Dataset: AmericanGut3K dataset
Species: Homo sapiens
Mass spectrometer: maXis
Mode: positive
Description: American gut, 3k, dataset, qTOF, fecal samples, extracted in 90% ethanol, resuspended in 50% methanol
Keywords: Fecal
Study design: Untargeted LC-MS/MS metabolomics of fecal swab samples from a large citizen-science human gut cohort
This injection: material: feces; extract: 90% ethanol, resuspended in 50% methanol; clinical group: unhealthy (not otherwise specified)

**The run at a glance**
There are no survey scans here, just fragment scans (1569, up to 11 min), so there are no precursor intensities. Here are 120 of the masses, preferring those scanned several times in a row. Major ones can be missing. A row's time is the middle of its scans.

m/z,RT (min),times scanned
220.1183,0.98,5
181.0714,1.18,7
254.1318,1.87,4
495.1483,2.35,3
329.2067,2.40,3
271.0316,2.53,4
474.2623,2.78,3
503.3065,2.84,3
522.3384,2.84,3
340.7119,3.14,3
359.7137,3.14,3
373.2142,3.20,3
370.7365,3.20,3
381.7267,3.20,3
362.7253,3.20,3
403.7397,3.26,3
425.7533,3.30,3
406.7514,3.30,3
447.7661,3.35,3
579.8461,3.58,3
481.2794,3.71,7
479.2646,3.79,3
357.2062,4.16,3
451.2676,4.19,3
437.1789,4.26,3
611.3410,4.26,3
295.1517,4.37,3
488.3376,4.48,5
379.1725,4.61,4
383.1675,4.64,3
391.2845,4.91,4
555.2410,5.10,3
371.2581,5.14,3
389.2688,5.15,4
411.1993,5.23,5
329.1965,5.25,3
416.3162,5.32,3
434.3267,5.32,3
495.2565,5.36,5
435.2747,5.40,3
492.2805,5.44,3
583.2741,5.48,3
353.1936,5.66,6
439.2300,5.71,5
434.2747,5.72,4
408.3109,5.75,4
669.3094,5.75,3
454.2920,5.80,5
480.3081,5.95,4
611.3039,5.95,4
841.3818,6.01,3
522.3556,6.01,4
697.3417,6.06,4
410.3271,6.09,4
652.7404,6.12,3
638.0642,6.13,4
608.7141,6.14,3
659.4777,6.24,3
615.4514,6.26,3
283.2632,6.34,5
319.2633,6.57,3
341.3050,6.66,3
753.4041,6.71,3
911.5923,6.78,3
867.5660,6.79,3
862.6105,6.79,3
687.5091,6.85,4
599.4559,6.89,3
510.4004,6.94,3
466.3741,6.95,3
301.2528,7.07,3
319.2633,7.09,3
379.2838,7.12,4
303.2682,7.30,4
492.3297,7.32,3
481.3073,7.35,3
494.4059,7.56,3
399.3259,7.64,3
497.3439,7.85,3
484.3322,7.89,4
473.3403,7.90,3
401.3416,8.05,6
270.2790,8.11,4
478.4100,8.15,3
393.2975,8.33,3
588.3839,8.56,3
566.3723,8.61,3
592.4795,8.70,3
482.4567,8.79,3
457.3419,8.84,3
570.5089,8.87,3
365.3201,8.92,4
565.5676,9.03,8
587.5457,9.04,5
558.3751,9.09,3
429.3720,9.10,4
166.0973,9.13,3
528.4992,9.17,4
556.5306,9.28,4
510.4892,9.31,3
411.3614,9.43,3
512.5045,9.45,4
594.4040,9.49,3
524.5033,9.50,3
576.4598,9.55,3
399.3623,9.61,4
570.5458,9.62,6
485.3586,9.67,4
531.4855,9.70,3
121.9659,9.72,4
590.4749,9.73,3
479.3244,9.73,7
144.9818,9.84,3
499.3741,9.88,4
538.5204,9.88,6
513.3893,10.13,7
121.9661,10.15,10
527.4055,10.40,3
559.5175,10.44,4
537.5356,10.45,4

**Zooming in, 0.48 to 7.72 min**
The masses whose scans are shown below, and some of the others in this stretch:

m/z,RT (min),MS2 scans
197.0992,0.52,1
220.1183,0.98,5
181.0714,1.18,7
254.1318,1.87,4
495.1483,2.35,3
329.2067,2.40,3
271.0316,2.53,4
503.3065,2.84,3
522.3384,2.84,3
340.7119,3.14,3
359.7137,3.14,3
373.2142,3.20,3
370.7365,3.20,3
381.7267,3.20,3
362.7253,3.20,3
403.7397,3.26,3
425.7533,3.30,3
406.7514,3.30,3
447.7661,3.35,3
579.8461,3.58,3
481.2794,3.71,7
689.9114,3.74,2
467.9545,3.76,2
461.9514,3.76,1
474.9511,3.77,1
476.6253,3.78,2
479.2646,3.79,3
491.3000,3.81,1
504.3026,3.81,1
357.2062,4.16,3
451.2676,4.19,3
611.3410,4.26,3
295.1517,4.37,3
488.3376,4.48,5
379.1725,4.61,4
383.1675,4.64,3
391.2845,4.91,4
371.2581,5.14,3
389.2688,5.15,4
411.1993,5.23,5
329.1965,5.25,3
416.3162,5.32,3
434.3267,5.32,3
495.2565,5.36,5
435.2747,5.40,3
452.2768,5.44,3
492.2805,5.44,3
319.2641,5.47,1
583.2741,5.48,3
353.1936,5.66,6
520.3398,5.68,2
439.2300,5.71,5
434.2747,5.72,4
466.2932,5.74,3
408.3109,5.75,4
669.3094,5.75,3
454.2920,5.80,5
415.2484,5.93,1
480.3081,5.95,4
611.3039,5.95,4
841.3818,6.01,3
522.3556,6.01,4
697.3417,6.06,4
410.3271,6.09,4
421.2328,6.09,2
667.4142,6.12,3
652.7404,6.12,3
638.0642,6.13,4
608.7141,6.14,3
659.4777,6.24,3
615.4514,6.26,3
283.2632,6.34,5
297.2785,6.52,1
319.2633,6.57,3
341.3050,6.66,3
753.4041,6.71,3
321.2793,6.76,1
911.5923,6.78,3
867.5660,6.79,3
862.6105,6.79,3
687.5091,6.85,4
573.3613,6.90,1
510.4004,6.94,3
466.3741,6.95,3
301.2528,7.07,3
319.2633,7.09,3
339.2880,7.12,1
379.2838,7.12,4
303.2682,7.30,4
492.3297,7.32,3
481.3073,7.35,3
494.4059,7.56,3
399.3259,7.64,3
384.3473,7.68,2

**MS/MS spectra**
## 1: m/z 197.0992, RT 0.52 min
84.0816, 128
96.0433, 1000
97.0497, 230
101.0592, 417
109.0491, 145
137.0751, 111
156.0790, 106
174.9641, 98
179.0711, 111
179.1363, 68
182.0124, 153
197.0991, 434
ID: No confident match or formula.

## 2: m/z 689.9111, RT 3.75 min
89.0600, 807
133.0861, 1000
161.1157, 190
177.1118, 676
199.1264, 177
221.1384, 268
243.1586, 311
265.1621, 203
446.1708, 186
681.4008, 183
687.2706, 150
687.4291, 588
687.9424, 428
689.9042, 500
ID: Small ions: 133.0861 C6H13O3+, 89.0600 C4H9O2+.

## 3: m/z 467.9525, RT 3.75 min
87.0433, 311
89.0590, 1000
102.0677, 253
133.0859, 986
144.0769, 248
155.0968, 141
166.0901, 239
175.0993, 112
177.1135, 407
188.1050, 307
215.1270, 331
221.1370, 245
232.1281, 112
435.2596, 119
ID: Small ions: 89.0590 C4H9O2+, 87.0433 C4H7O2+.

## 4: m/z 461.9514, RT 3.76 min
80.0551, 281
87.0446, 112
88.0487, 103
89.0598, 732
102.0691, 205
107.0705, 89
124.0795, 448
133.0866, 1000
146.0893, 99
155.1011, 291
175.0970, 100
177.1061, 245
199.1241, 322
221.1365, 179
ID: Small ions: 133.0866 C6H13O3+, 107.0705 C4H11O3+, 89.0598 C4H9O2+, 87.0446 C4H7O2+.

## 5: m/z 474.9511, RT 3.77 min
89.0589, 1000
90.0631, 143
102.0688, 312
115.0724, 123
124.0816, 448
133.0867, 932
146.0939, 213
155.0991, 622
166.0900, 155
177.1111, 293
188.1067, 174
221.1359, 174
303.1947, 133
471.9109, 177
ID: Small ions: 133.0867 C6H13O3+, 89.0589 C4H9O2+.

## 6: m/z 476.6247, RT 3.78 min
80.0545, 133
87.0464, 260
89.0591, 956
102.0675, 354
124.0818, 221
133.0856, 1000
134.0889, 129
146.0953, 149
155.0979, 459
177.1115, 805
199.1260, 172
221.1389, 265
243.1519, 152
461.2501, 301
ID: Small ions: 146.0953 C10H12N+, 89.0591 C4H9O2+.

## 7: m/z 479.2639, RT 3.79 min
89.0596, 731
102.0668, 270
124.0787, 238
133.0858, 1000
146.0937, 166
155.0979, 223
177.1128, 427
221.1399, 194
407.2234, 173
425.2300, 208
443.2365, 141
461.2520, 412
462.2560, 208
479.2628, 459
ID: Ion formula probably C26H39O8+.
Fragment ions: 479.2628 = C26H39O8+ (precursor) | 461.2520 = C26H37O7+ | 425.2300 = C26H33O5+ | 407.2234 = C26H31O4+ | 177.1128 = C8H17O4+ | 133.0858 = C6H13O3+ | 89.0596 = C4H9O2+

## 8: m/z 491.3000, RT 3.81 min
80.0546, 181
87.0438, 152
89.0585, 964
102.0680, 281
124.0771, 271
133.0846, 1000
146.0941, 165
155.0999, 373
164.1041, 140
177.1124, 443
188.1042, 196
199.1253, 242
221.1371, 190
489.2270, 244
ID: Ion formula probably C28H43O7+. A better scan would help confirm this.
Fragment ions: 87.0438 = C4H7O2+

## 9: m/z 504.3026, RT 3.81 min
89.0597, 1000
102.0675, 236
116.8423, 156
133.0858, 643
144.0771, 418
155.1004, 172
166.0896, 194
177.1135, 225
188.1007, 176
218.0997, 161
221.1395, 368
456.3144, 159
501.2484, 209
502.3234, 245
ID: The ion is C21H46NO12+. A better scan would help confirm this.
Fragment ions: 221.1395 = C13H19NO2+• | 177.1135 = C11H15NO+• | 133.0858 = C6H13O3+ | 89.0597 = C4H9O2+

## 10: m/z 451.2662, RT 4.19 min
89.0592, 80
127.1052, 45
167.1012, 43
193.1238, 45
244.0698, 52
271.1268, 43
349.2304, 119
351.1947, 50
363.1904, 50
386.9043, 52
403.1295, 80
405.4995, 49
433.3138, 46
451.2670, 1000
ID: Small ions: 89.0592 C4H9O2+.

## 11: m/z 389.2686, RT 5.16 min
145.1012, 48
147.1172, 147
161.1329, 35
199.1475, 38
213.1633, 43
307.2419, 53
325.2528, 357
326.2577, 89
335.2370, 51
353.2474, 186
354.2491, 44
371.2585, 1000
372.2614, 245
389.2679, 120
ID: The ion is C24H37O4+. Likely class: Steroids and steroid derivatives.
Fragment ions: 389.2679 = C24H37O4+ (precursor) | 371.2585 = C24H35O3+ | 353.2474 = C24H33O2+ | 335.2370 = C24H31O+ | 325.2528 = C23H33O+ | 307.2419 = C23H31+ | 213.1633 = C16H21+ | 147.1172 = C11H15+ | 145.1012 = C11H13+

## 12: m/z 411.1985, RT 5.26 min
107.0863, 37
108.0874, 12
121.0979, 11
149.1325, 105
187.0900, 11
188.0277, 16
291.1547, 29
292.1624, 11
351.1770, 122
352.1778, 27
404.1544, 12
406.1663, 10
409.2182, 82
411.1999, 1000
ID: C19H32NaO8+; most likely C19H32O8 as [M+Na]+. No structure assigned. Likely class: Carboxylic acids and derivatives.
Fragment ions: 411.1999 = C19H32NaO8+ (precursor) | 351.1770 = C17H28NaO6+ | 291.1547 = C15H24NaO4+ | 149.1325 = C11H17+ | 107.0863 = C8H11+

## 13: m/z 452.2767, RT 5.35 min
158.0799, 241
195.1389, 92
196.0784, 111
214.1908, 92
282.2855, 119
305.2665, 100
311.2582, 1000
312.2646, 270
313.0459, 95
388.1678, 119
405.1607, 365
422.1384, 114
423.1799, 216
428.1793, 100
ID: Lipid: LPE 16:1 (C21H42NO7P, [M+H]+).
Fragment ions: 311.2582 = C19H35O3+ | 305.2665 = C17H37O4+ | 158.0799 = C7H12NO3+

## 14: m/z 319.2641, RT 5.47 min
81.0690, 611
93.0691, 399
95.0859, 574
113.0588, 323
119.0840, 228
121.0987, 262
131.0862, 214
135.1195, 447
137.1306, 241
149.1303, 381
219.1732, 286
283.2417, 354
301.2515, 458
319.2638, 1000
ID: The ion is C21H35O2+.
Fragment ions: 319.2638 = C21H35O2+ (precursor) | 301.2515 = C21H33O+ | 283.2417 = C21H31+ | 219.1732 = C15H23O+ | 131.0862 = C10H11+ | 113.0588 = C6H9O2+ | 95.0859 = C7H11+ | 93.0691 = C7H9+ | 81.0690 = C6H9+
Chance of each structure: 3alpha-hydroxy-5alpha-pregnan-20-one, CC(=O)C1CCC2C3CCC4CC(O)CCC4(C)C3CCC12C as [M+H]+ 15% | 16-cyclopentyl-15-hydroxyhexadeca-11,13-dienoic acid, O=C(O)CCCCCCCCCC=CC=CC(O)CC1CCCC1 as [M+H-H2O]+ 4% | something else 81%

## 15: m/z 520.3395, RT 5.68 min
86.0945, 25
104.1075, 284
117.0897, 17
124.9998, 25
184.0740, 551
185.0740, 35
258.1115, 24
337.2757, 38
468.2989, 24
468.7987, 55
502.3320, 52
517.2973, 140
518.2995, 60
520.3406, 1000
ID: [M+H]+ of LPC 18:2, C26H50NO7P (rule-based lipid annotation).
Fragment ions: 520.3406 = C26H51NO7P+ (precursor) | 258.1115 = C15H16NO3+ | 184.0740 = C5H15NO4P+ | 124.9998 = C2H6O4P+ | 104.1075 = C5H14NO+

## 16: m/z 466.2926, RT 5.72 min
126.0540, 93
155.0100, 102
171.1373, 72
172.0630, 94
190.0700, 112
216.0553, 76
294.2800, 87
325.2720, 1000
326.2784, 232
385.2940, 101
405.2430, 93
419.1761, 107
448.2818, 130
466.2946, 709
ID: Lipid: LPE 17:1 (C22H44NO7P, [M+H]+).
Fragment ions: 466.2946 = C22H45NO7P+ (precursor) | 448.2818 = C22H43NO6P+ | 325.2720 = C20H37O3+ | 294.2800 = C19H36NO+ | 171.1373 = C10H19O2+ | 155.0100 = C3H8O5P+ | 126.0540 = C6H8NO2+

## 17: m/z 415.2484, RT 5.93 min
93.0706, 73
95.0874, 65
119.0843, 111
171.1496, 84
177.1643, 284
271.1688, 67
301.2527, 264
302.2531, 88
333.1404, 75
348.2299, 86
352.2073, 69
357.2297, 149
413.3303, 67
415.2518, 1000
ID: Small ions: 171.1496 C9H19N2O+, 93.0706 C7H9+.

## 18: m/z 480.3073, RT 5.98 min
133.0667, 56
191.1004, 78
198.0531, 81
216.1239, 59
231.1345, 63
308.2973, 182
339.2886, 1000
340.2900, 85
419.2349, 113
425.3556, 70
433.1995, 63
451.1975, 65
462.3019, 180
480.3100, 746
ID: Lipid: LPE 18:1 (C23H46NO7P, [M+H]+).
Fragment ions: 480.3100 = C23H47NO7P+ (precursor) | 339.2886 = C21H39O3+ | 216.1239 = C10H18NO4+ | 198.0531 = C5H13NO5P+

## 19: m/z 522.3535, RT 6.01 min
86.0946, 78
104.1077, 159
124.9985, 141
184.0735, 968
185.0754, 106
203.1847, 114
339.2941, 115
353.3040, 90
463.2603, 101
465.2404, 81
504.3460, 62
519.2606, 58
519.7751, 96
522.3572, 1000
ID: Fragments are those of a lysophosphatidylcholine. Mass fits LPC 18:1, C26H52NO7P, as [M+H]+.
Fragment ions: 522.3572 = C26H53NO7P+ (precursor) | 504.3460 = C26H51NO6P+ | 353.3040 = C22H41O3+ | 184.0735 = C5H15NO4P+ | 104.1077 = C5H14NO+

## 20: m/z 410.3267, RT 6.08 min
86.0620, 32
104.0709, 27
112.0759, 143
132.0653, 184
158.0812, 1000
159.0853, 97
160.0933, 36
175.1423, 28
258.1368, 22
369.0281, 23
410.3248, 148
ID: Ion formula probably C24H44NO4+. A better scan would help confirm this.
Fragment ions: 410.3248 = C24H44NO4+ (precursor) | 158.0812 = C7H12NO3+ | 132.0653 = C5H10NO3+ | 112.0759 = C6H10NO+

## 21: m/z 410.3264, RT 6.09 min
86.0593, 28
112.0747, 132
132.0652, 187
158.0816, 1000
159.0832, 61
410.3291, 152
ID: Ion formula probably C24H44NO4+. A better scan would help confirm this.
Fragment ions: 410.3291 = C24H44NO4+ (precursor) | 158.0816 = C7H12NO3+ | 132.0652 = C5H10NO3+ | 112.0747 = C6H10NO+

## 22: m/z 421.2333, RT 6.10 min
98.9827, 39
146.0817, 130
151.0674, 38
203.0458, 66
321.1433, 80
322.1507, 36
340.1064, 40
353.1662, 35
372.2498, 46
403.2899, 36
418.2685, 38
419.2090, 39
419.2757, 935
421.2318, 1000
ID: Ion formula probably C18H39NaO7P+. A better scan would help confirm this.

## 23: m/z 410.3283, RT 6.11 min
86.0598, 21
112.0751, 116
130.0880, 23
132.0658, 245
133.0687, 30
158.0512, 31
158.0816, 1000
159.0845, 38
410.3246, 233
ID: Tentative formulas, best first: C24H44NO4+ 0.79. If right, neutral C24H43NO4, [M+H]+. If C24H44NO4+: assigned ions: 158.0816 C7H12NO3+, 132.0658 C5H10NO3+, 112.0751 C6H10NO+.

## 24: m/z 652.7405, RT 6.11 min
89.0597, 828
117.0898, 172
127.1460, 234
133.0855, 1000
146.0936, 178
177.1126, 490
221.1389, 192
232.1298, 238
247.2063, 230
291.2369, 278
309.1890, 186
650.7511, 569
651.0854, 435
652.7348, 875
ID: Small ions: 89.0597 C4H9O2+.

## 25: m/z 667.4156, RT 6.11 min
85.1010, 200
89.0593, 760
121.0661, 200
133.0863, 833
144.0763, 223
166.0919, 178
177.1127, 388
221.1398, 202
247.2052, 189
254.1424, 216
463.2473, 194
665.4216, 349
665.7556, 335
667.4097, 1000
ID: Small ions: 133.0863 C6H13O3+, 89.0593 C4H9O2+, 85.1010 C6H13+.

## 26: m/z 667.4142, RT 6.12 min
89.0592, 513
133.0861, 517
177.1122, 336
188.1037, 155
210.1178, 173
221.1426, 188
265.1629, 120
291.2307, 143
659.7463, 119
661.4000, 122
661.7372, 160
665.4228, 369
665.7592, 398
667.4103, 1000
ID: Small ions: 133.0861 C6H13O3+, 89.0592 C4H9O2+.

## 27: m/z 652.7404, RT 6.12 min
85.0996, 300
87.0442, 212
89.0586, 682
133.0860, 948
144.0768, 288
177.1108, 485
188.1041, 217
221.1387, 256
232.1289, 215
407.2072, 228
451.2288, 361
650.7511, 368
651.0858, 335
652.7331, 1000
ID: Small ions: 133.0860 C6H13O3+, 89.0586 C4H9O2+, 87.0442 C4H7O2+.

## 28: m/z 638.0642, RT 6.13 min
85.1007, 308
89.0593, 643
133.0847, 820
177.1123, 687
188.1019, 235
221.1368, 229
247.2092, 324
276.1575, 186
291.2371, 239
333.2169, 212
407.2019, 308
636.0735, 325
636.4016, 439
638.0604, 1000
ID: Small ions: 89.0593 C4H9O2+, 85.1007 C6H13+.

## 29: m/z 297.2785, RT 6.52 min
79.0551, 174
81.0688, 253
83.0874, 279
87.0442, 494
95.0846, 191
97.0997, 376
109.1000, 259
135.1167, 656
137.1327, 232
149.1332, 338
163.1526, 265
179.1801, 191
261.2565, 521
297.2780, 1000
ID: C19H37O2+; most likely C19H36O2 as [M+H]+. No structure assigned.

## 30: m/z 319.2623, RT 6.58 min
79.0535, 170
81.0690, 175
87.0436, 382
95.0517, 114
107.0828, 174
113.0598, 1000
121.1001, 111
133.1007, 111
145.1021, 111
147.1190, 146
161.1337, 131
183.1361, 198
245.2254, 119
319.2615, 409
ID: The ion is C21H35O2+.
Fragment ions: 319.2615 = C21H35O2+ (precursor) | 245.2254 = C18H29+ | 133.1007 = C10H13+ | 121.1001 = C9H13+ | 113.0598 = C6H9O2+ | 87.0436 = C4H7O2+ | 81.0690 = C6H9+ | 79.0535 = C6H7+

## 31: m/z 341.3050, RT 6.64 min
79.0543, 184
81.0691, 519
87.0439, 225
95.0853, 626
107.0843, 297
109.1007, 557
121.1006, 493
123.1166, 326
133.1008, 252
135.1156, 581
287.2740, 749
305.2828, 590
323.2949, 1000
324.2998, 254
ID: C21H41O3+; most likely C21H40O3 as [M+H]+. No structure assigned.
Fragment ions: 323.2949 = C21H39O2+ | 305.2828 = C21H37O+ | 287.2740 = C21H35+ | 135.1156 = C10H15+ | 133.1008 = C10H13+ | 123.1166 = C9H15+ | 121.1006 = C9H13+ | 109.1007 = C8H13+ | 107.0843 = C8H11+ | 95.0853 = C7H11+ | 87.0439 = C4H7O2+ | 81.0691 = C6H9+ | 79.0543 = C6H7+
Chance of each structure for C21H40O3 [M+H]+: henicosa-12,15-diene-1,2,4-triol, CCCCCC=CCC=CCCCCCCCC(O)CC(O)CO 27% | henicosa-12,15-diene-1,2,3-triol, CCCCCC=CCC=CCCCCCCCCC(O)C(O)CO 5% | something else 68%

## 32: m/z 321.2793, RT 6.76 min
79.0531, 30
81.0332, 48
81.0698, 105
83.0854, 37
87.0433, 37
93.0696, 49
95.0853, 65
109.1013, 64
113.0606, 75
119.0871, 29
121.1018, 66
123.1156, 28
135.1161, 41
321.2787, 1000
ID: The ion is C21H37O2+.
Fragment ions: 321.2787 = C21H37O2+ (precursor) | 135.1161 = C10H15+ | 123.1156 = C9H15+ | 121.1018 = C9H13+ | 109.1013 = C8H13+ | 95.0853 = C7H11+ | 93.0696 = C7H9+ | 87.0433 = C4H7O2+ | 83.0854 = C6H11+ | 81.0698 = C6H9+ | 81.0332 = C5H5O+ | 79.0531 = C6H7+

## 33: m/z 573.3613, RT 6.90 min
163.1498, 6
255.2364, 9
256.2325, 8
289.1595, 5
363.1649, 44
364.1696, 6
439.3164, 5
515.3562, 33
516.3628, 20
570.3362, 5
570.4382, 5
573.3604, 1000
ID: C28H54NaO10+; most likely C28H54O10 as [M+Na]+. No structure assigned.
Fragment ions: 573.3604 = C28H54NaO10+ (precursor) | 363.1649 = C16H27O9+ | 289.1595 = C21H21O+
Chance of each structure for C28H54O10 [M+Na]+: CCCCCCCCCCCCCC(=O)OCCOCCOCCOCCOCCOCCOCC(=O)O (in silico) 22% | something else 78%

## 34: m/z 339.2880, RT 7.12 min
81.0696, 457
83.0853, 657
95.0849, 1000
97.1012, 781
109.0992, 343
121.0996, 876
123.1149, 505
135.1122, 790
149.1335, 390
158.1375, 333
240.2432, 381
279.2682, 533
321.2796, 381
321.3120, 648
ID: Small ions: 135.1122 C5H15N2O2+, 97.1012 C7H13+, 95.0849 C7H11+, 83.0853 C6H11+, 81.0696 C6H9+.

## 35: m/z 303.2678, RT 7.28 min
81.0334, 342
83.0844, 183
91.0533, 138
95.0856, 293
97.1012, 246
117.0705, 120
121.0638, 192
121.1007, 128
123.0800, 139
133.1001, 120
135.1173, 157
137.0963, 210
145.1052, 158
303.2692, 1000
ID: The ion is C21H35O+.
Fragment ions: 303.2692 = C21H35O+ (precursor) | 137.0963 = C9H13O+ | 135.1173 = C10H15+ | 133.1001 = C10H13+ | 123.0800 = C8H11O+ | 121.1007 = C9H13+ | 121.0638 = C8H9O+ | 117.0705 = C9H9+ | 97.1012 = C7H13+ | 95.0856 = C7H11+ | 91.0533 = C7H7+ | 83.0844 = C6H11+ | 81.0334 = C5H5O+
Chance of each structure for C21H34O [M+H]+: 2-[(8Z,11Z)-heptadeca-8,11-dienyl]furan, CCCCCC=CCC=CCCCCCCCc1ccco1 11% | something else 89%

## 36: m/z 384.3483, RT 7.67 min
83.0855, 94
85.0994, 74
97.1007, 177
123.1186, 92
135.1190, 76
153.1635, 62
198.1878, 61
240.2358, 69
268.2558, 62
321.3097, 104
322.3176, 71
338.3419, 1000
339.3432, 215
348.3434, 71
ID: The ion is C23H46NO3+.
Fragment ions: 338.3419 = C22H44NO+ | 153.1635 = C11H21+ | 97.1007 = C7H13+ | 83.0855 = C6H11+

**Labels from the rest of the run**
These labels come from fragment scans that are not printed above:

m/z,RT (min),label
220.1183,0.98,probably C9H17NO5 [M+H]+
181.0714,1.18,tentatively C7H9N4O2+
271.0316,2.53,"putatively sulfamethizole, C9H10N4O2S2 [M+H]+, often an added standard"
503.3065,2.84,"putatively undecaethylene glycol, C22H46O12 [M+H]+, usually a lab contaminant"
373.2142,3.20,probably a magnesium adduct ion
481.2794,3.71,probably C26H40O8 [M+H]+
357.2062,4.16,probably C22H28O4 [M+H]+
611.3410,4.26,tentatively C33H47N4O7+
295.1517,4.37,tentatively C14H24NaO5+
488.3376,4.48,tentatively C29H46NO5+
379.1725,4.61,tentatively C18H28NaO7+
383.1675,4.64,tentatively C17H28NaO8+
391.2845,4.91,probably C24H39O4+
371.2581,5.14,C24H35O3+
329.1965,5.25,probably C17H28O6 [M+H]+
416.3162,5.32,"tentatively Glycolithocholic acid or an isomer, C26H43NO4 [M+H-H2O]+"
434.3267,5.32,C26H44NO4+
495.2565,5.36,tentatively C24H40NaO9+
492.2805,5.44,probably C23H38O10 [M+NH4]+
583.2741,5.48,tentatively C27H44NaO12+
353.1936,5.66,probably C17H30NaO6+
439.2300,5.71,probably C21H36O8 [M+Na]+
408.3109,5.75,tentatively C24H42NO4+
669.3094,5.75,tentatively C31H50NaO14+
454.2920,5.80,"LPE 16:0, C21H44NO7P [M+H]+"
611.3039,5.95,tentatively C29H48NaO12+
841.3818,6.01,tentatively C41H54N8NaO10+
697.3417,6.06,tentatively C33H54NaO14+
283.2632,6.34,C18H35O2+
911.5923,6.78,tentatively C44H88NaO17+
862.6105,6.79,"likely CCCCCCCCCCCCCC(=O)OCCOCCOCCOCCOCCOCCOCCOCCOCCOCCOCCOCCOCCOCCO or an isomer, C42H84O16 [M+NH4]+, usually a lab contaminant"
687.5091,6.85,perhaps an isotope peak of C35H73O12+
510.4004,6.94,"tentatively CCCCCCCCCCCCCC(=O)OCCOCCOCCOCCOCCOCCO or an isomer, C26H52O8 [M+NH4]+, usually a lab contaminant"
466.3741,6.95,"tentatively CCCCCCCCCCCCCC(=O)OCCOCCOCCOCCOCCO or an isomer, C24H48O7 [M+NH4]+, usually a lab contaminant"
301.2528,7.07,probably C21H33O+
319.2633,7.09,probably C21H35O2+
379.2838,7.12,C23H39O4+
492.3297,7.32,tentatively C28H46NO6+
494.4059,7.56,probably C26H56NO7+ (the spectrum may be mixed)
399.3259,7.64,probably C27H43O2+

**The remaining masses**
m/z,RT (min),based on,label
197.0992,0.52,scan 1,unknown
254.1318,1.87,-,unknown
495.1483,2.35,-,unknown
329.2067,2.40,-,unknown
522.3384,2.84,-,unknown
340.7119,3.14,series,"probably an ethoxylated polymer, one of a series 44.026 Da apart in neutral mass"
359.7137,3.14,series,"probably an ethoxylated polymer, one of a series 44.026 Da apart in neutral mass"
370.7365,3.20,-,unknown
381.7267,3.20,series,"probably an ethoxylated polymer, one of a series 44.026 Da apart in neutral mass"
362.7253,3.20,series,"probably an ethoxylated polymer, one of a series 44.026 Da apart in neutral mass"
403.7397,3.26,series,"probably an ethoxylated polymer, one of a series 44.026 Da apart in neutral mass"
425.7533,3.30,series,"probably an ethoxylated polymer, one of a series 44.026 Da apart in neutral mass"
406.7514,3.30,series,"probably an ethoxylated polymer, one of a series 44.026 Da apart in neutral mass"
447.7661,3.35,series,"probably an ethoxylated polymer, one of a series 44.026 Da apart in neutral mass"
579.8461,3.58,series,"probably an ethoxylated polymer, one of a series 44.026 Da apart in neutral mass"
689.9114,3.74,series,"probably an ethoxylated polymer, one of a series 44.026 Da apart in neutral mass"
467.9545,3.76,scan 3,unknown
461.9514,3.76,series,"probably an ethoxylated polymer, one of a series 44.026 Da apart in neutral mass"
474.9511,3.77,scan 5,unknown
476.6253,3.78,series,"probably an ethoxylated polymer, one of a series 44.026 Da apart in neutral mass"
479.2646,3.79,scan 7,tentatively C26H39O8+
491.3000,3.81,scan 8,"tentatively C28H43O7+, in a PEG-type series, so probably a contaminant"
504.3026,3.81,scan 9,probably C21H46NO12+
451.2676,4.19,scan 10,unknown
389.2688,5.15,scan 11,C24H37O4+
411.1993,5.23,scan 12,probably C19H32O8 [M+Na]+
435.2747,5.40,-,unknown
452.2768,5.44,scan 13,"LPE 16:1, C21H42NO7P [M+H]+"
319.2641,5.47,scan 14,C21H35O2+
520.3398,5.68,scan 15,"LPC 18:2, C26H50NO7P [M+H]+"
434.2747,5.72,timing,probably [M+NH4]+ of the molecule that gives 439.2300 (C21H36O8)
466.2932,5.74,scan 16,"LPE 17:1, C22H44NO7P [M+H]+"
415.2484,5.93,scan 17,unknown
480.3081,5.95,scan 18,"LPE 18:1, C23H46NO7P [M+H]+"
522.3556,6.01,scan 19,"LPC 18:1, C26H52NO7P [M+H]+"
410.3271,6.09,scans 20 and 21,tentatively C24H44NO4+
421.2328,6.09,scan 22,tentatively C18H39NaO7P+
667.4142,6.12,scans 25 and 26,unknown
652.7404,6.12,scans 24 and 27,unknown
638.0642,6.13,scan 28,unknown
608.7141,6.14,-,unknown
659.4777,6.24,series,"probably an ethoxylated polymer, one of a series 44.026 Da apart in neutral mass"
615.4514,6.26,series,"probably an ethoxylated polymer, one of a series 44.026 Da apart in neutral mass"
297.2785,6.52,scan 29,probably C19H36O2 [M+H]+
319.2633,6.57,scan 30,C21H35O2+
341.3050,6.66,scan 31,probably C21H40O3 [M+H]+
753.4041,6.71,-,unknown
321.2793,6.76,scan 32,C21H37O2+
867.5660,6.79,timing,"probably [M+Na]+ of the molecule that gives 862.6105 (C42H84O16), usually a lab contaminant"
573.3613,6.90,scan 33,"probably C28H54O10 [M+Na]+, in a PEG-type series, so probably a contaminant"
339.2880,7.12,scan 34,unknown
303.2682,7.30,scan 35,C21H35O+
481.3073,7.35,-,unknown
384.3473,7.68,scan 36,C23H46NO3+

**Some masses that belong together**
- At 5.71 min, 2 masses probably come from one molecule, C21H36O8: 439.2300 [M+Na]+ and 434.2747 [M+NH4]+.
- At 6.79 min, 2 masses probably come from one molecule, likely CCCCCCCCCCCCCC(=O)OCCOCCOCCOCCOCCOCCOCCOCCOCCOCCOCCOCCOCCOCCO or an isomer (C42H84O16), usually a lab contaminant: 862.6105 [M+NH4]+ and 867.5660 [M+Na]+.